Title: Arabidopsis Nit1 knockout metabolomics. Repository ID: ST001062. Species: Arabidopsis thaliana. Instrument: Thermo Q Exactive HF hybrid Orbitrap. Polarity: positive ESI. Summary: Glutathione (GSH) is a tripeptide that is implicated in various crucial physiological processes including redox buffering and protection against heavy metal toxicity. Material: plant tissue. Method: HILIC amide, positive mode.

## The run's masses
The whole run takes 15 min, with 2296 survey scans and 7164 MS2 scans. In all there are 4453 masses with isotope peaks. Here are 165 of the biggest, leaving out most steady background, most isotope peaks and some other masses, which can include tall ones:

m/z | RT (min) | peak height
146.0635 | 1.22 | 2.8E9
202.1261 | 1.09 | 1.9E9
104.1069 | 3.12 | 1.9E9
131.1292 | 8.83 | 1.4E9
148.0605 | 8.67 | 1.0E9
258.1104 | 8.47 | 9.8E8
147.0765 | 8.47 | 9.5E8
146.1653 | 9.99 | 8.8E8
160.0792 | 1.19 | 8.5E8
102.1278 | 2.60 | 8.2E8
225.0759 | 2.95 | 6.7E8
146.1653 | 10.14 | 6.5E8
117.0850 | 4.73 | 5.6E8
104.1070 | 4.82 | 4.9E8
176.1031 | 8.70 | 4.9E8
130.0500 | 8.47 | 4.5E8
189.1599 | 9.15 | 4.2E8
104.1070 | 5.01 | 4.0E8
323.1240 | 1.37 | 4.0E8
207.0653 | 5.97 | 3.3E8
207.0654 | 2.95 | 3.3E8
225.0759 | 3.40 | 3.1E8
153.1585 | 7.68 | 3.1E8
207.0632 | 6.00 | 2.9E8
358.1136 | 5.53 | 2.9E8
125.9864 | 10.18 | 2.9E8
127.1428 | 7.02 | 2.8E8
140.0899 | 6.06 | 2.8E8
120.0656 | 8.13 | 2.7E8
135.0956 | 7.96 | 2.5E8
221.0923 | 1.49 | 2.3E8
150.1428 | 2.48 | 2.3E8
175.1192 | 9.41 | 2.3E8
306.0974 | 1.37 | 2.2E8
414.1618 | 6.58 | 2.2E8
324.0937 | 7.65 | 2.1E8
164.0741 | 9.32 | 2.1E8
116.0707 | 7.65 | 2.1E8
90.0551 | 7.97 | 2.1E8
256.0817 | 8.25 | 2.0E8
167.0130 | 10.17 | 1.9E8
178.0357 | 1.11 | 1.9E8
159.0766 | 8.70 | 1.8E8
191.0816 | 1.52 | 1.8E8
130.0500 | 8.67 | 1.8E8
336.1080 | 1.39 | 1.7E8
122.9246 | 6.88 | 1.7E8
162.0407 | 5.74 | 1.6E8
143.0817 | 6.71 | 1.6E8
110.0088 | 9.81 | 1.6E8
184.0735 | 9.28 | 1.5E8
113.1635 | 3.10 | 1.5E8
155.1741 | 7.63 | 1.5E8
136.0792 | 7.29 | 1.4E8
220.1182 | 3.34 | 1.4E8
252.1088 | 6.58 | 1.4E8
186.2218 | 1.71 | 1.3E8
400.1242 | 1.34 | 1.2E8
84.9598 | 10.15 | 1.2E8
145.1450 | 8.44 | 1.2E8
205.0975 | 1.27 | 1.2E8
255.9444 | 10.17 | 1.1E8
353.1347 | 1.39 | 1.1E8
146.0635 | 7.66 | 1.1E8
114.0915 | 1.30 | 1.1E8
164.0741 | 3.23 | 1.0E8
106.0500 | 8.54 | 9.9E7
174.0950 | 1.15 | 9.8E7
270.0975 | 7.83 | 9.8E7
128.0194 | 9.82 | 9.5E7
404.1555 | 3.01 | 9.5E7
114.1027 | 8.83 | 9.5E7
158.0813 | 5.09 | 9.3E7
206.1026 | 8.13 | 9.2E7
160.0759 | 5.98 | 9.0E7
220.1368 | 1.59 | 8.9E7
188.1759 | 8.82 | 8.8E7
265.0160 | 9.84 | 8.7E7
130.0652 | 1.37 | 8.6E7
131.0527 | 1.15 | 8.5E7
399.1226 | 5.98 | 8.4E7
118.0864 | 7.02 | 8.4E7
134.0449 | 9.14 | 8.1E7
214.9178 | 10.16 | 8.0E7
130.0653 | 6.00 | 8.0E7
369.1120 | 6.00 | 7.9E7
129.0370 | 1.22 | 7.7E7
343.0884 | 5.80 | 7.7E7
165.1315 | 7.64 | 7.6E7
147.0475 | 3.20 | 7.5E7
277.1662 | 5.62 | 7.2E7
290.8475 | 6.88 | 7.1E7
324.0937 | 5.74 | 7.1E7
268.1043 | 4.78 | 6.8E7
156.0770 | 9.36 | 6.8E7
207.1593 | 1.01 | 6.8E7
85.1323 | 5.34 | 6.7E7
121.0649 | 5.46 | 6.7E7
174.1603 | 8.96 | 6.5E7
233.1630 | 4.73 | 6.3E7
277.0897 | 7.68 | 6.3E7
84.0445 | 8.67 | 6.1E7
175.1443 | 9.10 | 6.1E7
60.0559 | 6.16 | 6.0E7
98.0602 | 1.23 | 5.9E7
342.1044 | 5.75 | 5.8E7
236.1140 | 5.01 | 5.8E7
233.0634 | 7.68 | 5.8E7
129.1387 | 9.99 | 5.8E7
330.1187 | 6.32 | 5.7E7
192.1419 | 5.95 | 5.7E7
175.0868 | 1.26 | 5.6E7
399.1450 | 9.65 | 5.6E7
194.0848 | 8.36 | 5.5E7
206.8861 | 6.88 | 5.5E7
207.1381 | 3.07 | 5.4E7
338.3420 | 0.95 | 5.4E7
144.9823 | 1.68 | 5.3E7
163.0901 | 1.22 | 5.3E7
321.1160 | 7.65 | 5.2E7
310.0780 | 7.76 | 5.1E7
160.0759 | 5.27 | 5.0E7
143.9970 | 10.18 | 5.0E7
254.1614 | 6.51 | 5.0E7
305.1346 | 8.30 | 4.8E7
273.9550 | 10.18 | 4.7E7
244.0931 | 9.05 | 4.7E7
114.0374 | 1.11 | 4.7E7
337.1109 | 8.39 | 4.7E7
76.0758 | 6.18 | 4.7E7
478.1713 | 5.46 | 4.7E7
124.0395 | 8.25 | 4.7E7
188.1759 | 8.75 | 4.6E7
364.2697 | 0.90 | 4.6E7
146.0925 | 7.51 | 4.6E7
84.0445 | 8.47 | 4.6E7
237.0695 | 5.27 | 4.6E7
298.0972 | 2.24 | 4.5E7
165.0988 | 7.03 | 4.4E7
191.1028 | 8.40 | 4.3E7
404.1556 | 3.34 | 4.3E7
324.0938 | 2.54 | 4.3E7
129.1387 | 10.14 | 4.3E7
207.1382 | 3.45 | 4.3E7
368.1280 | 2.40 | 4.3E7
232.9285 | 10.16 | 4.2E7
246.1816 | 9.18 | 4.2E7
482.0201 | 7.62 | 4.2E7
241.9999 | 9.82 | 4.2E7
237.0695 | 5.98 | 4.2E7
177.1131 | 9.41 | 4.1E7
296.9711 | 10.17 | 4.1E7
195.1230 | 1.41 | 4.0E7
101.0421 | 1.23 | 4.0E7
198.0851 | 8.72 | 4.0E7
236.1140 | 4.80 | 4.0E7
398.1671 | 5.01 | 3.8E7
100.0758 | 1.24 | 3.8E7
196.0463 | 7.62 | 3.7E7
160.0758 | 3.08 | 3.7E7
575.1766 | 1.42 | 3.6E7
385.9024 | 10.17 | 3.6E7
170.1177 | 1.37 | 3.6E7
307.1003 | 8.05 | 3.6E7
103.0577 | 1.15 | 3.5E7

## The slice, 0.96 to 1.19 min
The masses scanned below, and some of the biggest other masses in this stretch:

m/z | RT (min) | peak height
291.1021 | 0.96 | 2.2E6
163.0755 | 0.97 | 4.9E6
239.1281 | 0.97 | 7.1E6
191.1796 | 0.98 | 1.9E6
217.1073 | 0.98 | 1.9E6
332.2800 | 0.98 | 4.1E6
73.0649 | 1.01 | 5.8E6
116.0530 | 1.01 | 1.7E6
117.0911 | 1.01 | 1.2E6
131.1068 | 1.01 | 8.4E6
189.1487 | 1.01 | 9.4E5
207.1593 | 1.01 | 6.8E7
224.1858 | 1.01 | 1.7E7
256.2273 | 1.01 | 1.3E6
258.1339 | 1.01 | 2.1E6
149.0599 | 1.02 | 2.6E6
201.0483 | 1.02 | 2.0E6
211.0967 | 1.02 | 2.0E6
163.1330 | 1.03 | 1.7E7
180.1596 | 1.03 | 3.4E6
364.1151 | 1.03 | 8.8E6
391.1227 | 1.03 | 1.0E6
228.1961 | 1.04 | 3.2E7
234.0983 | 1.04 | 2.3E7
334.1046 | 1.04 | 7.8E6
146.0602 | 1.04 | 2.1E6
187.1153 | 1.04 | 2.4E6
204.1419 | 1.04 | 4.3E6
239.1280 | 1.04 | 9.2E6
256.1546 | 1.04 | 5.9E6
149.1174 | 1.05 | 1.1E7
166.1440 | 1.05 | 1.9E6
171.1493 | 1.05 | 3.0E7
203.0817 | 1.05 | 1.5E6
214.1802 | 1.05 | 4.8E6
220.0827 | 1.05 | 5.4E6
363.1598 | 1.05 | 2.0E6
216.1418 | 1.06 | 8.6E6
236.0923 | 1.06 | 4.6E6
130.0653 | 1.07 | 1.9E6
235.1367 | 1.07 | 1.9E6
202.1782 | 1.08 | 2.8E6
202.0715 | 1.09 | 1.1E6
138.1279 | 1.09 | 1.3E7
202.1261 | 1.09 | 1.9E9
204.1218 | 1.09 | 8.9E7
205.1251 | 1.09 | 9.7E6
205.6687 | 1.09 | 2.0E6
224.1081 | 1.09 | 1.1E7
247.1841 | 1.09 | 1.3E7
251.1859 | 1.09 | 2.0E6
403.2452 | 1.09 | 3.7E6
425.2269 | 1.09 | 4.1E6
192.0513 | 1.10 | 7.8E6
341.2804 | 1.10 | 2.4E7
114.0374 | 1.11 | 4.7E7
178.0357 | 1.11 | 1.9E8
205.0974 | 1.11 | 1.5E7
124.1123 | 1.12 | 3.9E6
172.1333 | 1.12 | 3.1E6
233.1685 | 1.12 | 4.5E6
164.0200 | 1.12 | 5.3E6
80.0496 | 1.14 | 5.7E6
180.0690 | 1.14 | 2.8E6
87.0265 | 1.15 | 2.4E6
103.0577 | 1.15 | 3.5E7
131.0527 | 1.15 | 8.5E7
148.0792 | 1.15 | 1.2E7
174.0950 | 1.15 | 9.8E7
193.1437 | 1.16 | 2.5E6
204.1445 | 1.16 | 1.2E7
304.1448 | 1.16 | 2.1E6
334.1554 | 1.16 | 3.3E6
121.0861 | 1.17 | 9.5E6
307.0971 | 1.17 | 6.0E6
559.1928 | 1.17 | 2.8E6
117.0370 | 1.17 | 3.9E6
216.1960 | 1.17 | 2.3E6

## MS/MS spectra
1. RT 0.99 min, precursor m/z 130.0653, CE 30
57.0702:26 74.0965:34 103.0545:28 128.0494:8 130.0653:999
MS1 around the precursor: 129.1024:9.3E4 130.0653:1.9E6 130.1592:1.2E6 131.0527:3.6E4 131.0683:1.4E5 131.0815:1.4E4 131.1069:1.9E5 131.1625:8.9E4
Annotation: Precursor loses HCN to 103.0545. Ion formula C9H8N+; adduct and structure open.

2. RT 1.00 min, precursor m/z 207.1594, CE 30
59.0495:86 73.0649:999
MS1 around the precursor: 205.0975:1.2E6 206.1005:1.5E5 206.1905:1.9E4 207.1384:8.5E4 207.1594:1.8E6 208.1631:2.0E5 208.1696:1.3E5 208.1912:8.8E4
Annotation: C10H23O4+; most likely C10H22O4 as [M+H]+. No structure assigned. Estimated probability 0.99. Likely class: Organooxygen compounds.
Chance of each structure for C10H22O4 [M+H]+: 44% COCC(C)OCC(C)OCC(C)O; 4% 2-[2-(2-methoxypropoxy)propoxy]propan-1-ol, COC(C)COC(C)COC(C)CO; 52% other

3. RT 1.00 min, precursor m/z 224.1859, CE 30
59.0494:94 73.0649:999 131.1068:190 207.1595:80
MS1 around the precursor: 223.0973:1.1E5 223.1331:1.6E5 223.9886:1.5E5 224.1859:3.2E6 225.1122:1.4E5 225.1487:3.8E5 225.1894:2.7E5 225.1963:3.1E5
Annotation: Appears at about the same time as scan 2, and together they fit one molecule, C10H22O4, as [M+H]+ there and [M+NH4]+ here. The ion is then C10H26NO4+.
Chance of each structure for C10H22O4 [M+NH4]+: 25% COCC(C)OCC(C)OCC(C)O; 75% other

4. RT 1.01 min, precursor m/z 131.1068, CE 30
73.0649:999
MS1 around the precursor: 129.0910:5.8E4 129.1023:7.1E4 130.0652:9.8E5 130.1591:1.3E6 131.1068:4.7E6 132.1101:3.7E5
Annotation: Ion formula C7H15O2+; adduct and structure open. May be an in-source fragment. Estimated probability 0.97.

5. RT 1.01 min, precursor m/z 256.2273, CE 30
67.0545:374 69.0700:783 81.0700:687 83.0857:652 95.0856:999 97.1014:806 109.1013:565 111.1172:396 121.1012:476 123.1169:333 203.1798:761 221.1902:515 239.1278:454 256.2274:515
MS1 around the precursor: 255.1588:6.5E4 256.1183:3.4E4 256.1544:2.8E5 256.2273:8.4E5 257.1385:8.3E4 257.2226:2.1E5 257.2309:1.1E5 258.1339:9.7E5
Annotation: Ion formula C15H30NO2+; adduct and structure open. Estimated probability 1.00.

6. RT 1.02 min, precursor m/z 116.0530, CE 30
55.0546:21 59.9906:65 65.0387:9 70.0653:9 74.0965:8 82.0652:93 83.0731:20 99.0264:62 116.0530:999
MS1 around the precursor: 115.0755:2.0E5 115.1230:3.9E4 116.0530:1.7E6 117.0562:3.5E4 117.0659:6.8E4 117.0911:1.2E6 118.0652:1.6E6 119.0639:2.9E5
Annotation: Ion formula C5H10NS+; adduct and structure open. Estimated probability 1.00.

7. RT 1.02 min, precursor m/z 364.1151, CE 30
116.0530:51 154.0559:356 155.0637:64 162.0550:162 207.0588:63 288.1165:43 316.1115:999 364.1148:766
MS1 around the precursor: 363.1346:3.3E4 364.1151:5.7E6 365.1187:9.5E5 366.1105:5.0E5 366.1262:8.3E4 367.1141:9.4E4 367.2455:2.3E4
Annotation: C17H22N3O2S2+; most likely C17H21N3O2S2 as [M+H]+. No structure assigned. Estimated probability 0.92.

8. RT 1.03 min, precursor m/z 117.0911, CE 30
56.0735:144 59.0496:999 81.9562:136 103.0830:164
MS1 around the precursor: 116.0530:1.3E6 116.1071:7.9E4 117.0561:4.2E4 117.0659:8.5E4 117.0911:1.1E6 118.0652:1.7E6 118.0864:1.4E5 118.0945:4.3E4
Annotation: Ion formula C6H13O2+; adduct and structure open. Estimated probability 1.00.

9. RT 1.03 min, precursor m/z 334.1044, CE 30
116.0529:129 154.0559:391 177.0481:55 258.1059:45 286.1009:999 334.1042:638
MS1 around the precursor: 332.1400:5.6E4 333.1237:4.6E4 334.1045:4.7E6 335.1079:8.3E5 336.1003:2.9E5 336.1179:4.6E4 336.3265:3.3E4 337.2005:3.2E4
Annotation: C16H20N3OS2+; most likely C16H19N3OS2 as [M+H]+. No structure assigned. Estimated probability 0.96.

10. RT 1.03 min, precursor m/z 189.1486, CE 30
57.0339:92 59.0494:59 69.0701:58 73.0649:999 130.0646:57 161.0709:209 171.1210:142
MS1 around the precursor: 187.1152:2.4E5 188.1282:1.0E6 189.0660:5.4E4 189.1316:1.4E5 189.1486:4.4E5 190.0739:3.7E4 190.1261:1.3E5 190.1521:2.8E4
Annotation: Ion formula C10H21O3+; adduct and structure open. Estimated probability 0.99.

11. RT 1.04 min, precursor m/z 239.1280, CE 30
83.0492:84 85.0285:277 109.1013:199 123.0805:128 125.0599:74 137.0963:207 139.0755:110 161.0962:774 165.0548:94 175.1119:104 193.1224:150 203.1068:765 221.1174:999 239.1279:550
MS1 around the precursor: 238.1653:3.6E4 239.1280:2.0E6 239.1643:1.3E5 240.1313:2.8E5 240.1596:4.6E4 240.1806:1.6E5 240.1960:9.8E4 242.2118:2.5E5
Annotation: Ion formula C13H19O4+; adduct and structure open. Estimated probability 1.00.

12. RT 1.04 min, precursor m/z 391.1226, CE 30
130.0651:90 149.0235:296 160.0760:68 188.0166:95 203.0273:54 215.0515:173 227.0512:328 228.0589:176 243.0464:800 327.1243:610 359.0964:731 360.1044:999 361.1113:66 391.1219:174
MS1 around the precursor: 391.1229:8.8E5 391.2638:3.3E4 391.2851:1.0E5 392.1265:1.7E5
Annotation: Precursor loses CH4O to 359.0964. Small ions: 130.0651 C9H8N+. Candidate ion formulas, none certain: C21H19N4O2S+, score 0.41. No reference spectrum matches.

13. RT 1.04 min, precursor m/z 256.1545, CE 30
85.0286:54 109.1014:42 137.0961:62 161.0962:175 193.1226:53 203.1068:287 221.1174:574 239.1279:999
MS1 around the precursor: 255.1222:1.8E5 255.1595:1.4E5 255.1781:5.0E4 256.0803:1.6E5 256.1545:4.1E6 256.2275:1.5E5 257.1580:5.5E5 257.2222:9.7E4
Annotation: Ion formula C13H22NO4+; adduct and structure open. Estimated probability 1.00.

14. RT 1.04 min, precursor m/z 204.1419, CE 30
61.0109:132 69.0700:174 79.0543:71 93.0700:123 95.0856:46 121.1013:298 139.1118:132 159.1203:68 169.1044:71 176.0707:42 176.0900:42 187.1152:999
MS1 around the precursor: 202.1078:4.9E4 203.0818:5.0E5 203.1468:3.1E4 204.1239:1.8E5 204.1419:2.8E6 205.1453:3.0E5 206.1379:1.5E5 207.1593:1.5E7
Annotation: Ion formula C10H22NOS+; adduct and structure open. Estimated probability 1.00.

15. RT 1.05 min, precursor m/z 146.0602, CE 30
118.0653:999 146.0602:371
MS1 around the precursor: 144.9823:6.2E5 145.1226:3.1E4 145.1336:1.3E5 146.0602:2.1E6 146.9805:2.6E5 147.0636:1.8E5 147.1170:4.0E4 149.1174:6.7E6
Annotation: Ion formula C9H8NO+; adduct and structure open. Estimated probability 1.00. Likely class: Indoles and derivatives.

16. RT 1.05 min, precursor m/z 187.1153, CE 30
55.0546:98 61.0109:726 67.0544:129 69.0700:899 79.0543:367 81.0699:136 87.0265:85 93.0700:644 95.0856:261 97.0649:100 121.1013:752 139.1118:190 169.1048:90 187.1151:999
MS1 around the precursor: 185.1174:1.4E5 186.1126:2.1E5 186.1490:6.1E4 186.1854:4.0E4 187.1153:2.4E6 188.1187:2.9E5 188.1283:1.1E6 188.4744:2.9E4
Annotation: Comes out with scan 14, whose fragments include this mass, so it may be a piece broken off in the ion source. Going by this scan only: Ion formula C10H19OS+; adduct and structure open. Estimated probability 1.00.

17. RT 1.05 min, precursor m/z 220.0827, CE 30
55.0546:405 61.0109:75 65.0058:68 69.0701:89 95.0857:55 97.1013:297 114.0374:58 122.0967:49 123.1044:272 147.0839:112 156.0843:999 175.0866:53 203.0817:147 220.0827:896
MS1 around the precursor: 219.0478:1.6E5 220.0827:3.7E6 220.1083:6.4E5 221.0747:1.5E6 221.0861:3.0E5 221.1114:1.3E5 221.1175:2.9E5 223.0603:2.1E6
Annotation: [M+H]+ of C9H17NOS2. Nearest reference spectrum 7-Methylsulfinylheptyl isothiocyanate, CS(=O)CCCCCCCN=C=S; the fit is partial, so an isomer is as likely. Belongs to Sulfoxides.

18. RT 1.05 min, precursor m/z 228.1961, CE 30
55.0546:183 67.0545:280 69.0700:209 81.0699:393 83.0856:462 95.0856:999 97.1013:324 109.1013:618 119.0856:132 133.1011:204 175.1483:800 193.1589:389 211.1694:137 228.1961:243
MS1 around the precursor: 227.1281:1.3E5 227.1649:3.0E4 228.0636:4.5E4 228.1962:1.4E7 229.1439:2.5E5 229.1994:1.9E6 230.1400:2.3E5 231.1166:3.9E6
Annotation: Ion formula C13H26NO2+; adduct and structure open. Estimated probability 1.00. Likely class: Fatty Acyls.

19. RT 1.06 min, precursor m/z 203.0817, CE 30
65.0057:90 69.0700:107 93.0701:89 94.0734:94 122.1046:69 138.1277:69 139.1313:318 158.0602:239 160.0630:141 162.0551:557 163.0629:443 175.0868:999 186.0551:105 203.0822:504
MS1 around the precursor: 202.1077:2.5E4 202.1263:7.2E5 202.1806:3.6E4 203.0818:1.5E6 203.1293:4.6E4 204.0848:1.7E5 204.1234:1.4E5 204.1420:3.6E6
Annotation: Ion formula probably C11H11N2O2+. Estimated probability 0.86.

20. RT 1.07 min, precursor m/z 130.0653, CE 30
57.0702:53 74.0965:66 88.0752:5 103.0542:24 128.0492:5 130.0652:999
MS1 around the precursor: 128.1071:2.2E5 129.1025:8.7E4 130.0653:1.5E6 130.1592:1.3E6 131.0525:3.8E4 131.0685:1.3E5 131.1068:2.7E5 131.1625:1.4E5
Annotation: Precursor loses HCN to 103.0542. Ion formula probably C9H8N+. May be an in-source fragment.

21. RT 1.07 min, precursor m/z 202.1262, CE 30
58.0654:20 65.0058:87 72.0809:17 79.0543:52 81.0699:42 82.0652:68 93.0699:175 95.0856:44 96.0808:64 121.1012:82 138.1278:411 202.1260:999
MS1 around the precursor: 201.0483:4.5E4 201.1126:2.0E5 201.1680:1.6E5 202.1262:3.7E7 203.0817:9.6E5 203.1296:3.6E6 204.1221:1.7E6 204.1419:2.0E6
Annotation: [M+H]+ of 9-methanesulfinylnonanenitrile (C10H19NOS); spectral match. CS(=O)CCCCCCCCC#N. (Sulfoxides)

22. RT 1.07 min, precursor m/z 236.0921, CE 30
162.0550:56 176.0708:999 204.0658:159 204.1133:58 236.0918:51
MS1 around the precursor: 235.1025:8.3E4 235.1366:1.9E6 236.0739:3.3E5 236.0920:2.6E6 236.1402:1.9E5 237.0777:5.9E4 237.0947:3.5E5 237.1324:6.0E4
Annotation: C12H14NO4+; most likely C12H13NO4 as [M+H]+. No structure assigned. Estimated probability 0.76.

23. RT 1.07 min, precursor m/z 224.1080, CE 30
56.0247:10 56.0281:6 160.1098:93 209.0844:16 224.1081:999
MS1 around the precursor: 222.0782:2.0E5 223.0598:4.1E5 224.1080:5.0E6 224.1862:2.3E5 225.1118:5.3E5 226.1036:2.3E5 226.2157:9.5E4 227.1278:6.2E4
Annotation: Appears at about the same time as scan 21, and the two masses fit one molecule, C10H19NOS, as [M+H]+ there and [M+Na]+ here. [M+Na]+ of C10H19NOS; best candidate, uncertain: 9-methanesulfinylnonanenitrile, C[S+]([O-])CCCCCCCCC#N. Estimated probability 0.61.
Chance of each structure for C10H19NOS [M+Na]+: 61% 9-methanesulfinylnonanenitrile, C[S+]([O-])CCCCCCCCC#N; 39% other

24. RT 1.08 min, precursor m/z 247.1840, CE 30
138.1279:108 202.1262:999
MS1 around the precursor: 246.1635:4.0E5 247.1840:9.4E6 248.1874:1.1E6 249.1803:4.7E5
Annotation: Ion formula C12H27N2OS+; adduct and structure open. Estimated probability 0.97.

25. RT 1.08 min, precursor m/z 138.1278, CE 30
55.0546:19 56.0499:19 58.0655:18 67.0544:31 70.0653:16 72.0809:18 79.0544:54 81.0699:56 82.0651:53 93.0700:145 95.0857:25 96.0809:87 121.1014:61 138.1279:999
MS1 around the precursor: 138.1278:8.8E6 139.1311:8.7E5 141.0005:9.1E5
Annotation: Appears at about the same time as scan 21, whose fragments include this mass, so it may be a piece broken off in the ion source. Without that clue: Ion formula C9H16N+; adduct and structure open. May be an in-source fragment. Estimated probability 0.98.

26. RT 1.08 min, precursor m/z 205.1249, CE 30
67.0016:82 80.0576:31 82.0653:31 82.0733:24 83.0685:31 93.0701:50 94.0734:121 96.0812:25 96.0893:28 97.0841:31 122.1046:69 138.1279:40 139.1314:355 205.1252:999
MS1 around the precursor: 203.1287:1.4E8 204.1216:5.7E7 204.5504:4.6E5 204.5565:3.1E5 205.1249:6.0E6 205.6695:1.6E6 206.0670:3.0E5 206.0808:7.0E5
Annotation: No formula scored well. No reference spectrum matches.

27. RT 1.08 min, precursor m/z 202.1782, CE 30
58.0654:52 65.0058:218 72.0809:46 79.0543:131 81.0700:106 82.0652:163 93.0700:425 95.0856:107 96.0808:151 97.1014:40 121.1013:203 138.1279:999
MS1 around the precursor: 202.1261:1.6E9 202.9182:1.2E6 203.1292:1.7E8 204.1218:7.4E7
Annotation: No formula scored well. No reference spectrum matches. The spectrum may be mixed.

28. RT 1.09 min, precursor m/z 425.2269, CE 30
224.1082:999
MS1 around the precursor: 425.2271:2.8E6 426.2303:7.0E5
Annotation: Appears at about the same time as scan 21, and together they fit one molecule, C10H19NOS, as [M+H]+ there and [2M+Na]+ here. [2M+Na]+ of C10H19NOS; best candidate, uncertain: 9-methanesulfinylnonanenitrile, C[S+]([O-])CCCCCCCCC#N. This ion alone may not settle the call. Estimated probability 0.60.

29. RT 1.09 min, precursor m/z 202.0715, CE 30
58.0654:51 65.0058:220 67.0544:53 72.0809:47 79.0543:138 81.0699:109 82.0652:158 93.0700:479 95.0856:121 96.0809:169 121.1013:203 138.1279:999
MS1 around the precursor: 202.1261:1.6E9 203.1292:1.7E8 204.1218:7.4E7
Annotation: Ion formula probably C9H16NS2+. This ion alone may not settle the call. Estimated probability 0.59. The spectrum may be mixed.

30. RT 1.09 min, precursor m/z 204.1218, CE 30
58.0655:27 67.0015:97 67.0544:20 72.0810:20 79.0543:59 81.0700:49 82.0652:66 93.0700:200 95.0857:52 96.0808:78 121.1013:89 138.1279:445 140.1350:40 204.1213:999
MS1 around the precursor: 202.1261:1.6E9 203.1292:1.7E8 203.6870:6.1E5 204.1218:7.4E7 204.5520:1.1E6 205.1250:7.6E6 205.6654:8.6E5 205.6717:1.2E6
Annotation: Small ions: 138.1279 C9H16N+, 96.0808 C6H10N+, 95.0857 C7H11+, 82.0652 C5H8N+, 81.0700 C6H9+. No formula scored well. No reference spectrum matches.

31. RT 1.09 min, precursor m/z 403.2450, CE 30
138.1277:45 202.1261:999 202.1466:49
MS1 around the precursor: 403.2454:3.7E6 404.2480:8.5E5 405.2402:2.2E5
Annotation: Comes out with scan 21, and the two masses fit one molecule, C10H19NOS, as [M+H]+ there and [2M+H]+ here. Likely 9-methanesulfinylnonanenitrile, C[S+]([O-])CCCCCCCCC#N (C10H19NOS, [2M+H]+). Estimated probability 0.82. Likely class: Sulfoxides. This ion alone may not settle the call.

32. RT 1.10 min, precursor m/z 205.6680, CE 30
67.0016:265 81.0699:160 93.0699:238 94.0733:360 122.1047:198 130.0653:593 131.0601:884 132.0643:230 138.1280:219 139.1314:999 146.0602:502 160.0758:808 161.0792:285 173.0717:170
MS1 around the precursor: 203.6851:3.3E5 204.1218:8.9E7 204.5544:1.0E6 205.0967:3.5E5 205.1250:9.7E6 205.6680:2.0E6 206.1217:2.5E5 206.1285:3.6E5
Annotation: No formula scored well. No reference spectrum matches.

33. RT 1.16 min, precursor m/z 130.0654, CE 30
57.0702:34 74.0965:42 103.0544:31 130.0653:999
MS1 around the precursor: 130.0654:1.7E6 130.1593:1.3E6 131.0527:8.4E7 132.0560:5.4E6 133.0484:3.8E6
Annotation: Precursor loses HCN to 103.0544. Ion formula C9H8N+; adduct and structure open. May be an in-source fragment.

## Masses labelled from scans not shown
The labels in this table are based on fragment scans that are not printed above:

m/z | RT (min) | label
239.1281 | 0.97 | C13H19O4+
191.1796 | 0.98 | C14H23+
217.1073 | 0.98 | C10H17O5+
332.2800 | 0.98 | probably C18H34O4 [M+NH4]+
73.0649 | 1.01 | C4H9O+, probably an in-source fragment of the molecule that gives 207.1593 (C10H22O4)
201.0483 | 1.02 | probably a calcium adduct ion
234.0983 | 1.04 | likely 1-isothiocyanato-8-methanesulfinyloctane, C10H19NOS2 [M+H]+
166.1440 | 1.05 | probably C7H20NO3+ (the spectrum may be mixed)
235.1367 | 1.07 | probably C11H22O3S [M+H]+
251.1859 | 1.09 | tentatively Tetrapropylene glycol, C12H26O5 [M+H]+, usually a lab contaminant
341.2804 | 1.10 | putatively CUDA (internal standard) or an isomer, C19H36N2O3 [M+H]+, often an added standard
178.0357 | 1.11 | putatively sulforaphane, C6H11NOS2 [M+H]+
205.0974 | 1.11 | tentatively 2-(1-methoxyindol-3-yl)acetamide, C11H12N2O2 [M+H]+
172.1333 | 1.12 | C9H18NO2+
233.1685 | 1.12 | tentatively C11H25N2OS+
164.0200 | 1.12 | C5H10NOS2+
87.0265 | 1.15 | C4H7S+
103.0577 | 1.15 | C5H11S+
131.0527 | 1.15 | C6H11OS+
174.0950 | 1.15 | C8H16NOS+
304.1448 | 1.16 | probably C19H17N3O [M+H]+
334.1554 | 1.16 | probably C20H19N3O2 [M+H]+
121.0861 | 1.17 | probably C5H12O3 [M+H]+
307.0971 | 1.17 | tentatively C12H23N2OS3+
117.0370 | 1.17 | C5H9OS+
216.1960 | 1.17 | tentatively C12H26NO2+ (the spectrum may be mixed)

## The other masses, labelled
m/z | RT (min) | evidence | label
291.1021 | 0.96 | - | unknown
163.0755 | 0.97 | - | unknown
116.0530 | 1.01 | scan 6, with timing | C5H10NS+, probably an in-source fragment of the molecule that gives 334.1046 (C16H19N3OS2)
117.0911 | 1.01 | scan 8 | C6H13O2+
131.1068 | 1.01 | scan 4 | probably C7H15O2+
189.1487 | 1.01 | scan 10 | C10H21O3+
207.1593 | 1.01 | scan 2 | probably C10H22O4 [M+H]+
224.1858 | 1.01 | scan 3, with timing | probably [M+NH4]+ of the molecule that gives 207.1593 (C10H22O4)
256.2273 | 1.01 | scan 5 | C15H30NO2+
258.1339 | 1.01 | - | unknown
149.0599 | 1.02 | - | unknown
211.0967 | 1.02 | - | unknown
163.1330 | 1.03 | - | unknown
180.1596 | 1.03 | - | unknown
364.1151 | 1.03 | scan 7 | probably C17H21N3O2S2 [M+H]+
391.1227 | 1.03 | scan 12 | unknown
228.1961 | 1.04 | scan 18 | C13H26NO2+
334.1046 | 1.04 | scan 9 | probably C16H19N3OS2 [M+H]+
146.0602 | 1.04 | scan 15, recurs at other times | C9H8NO+ (perhaps background, or a peak's tail)
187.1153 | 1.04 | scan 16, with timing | C10H19OS+, probably an in-source fragment of the molecule that gives 204.1419 (C10H22NOS+)
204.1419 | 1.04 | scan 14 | C10H22NOS+
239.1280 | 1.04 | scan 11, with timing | C13H19O4+, probably an in-source fragment of the molecule that gives 256.1546 (C13H22NO4+)
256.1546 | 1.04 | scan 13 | C13H22NO4+
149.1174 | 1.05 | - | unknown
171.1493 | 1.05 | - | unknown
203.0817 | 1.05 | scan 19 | tentatively C11H11N2O2+
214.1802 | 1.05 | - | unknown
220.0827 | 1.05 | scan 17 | tentatively 7-Methylsulfinylheptyl isothiocyanate or an isomer, C9H17NOS2 [M+H]+
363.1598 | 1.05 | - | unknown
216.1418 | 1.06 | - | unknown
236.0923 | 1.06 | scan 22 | probably C12H13NO4 [M+H]+
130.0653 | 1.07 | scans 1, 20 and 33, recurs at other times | probably C9H8N+ (perhaps background, or a peak's tail)
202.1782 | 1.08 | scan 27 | unknown
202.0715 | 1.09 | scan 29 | tentatively C9H16NS2+ (the spectrum may be mixed)
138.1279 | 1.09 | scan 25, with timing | C9H16N+, probably an in-source fragment of the molecule that gives 202.1261 (putatively 9-methanesulfinylnonanenitrile)
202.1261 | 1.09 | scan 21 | putatively 9-methanesulfinylnonanenitrile, C10H19NOS [M+H]+
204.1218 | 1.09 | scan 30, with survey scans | probably an isotope peak of 202.1261
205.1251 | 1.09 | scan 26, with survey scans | probably an isotope peak of 202.1261
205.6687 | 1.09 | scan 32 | unknown
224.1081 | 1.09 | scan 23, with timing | probably [M+Na]+ of the molecule that gives 202.1261 (putatively 9-methanesulfinylnonanenitrile)
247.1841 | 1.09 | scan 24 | C12H27N2OS+
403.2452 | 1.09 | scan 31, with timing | probably [2M+H]+ of the molecule that gives 202.1261 (putatively 9-methanesulfinylnonanenitrile)
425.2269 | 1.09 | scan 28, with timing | probably [2M+Na]+ of the molecule that gives 202.1261 (putatively 9-methanesulfinylnonanenitrile)
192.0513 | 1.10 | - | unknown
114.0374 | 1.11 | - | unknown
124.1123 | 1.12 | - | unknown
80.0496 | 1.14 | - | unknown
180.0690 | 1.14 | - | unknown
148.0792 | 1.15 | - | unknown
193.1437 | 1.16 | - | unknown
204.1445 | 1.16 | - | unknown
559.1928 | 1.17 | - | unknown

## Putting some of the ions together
- At 1.01 min, 3 masses probably come from one molecule, C10H22O4: 207.1593 [M+H]+, 224.1858 [M+NH4]+ and 73.0649 fragment.
- At 1.04 min, 2 masses probably come from one molecule, C16H19N3OS2: 334.1046 [M+H]+ and 116.0530 fragment.
- At 1.09 min, 5 masses probably come from one molecule, putatively 9-methanesulfinylnonanenitrile (C10H19NOS): 202.1261 [M+H]+, 224.1081 [M+Na]+, 403.2452 [2M+H]+, 425.2269 [2M+Na]+ and 138.1279 fragment.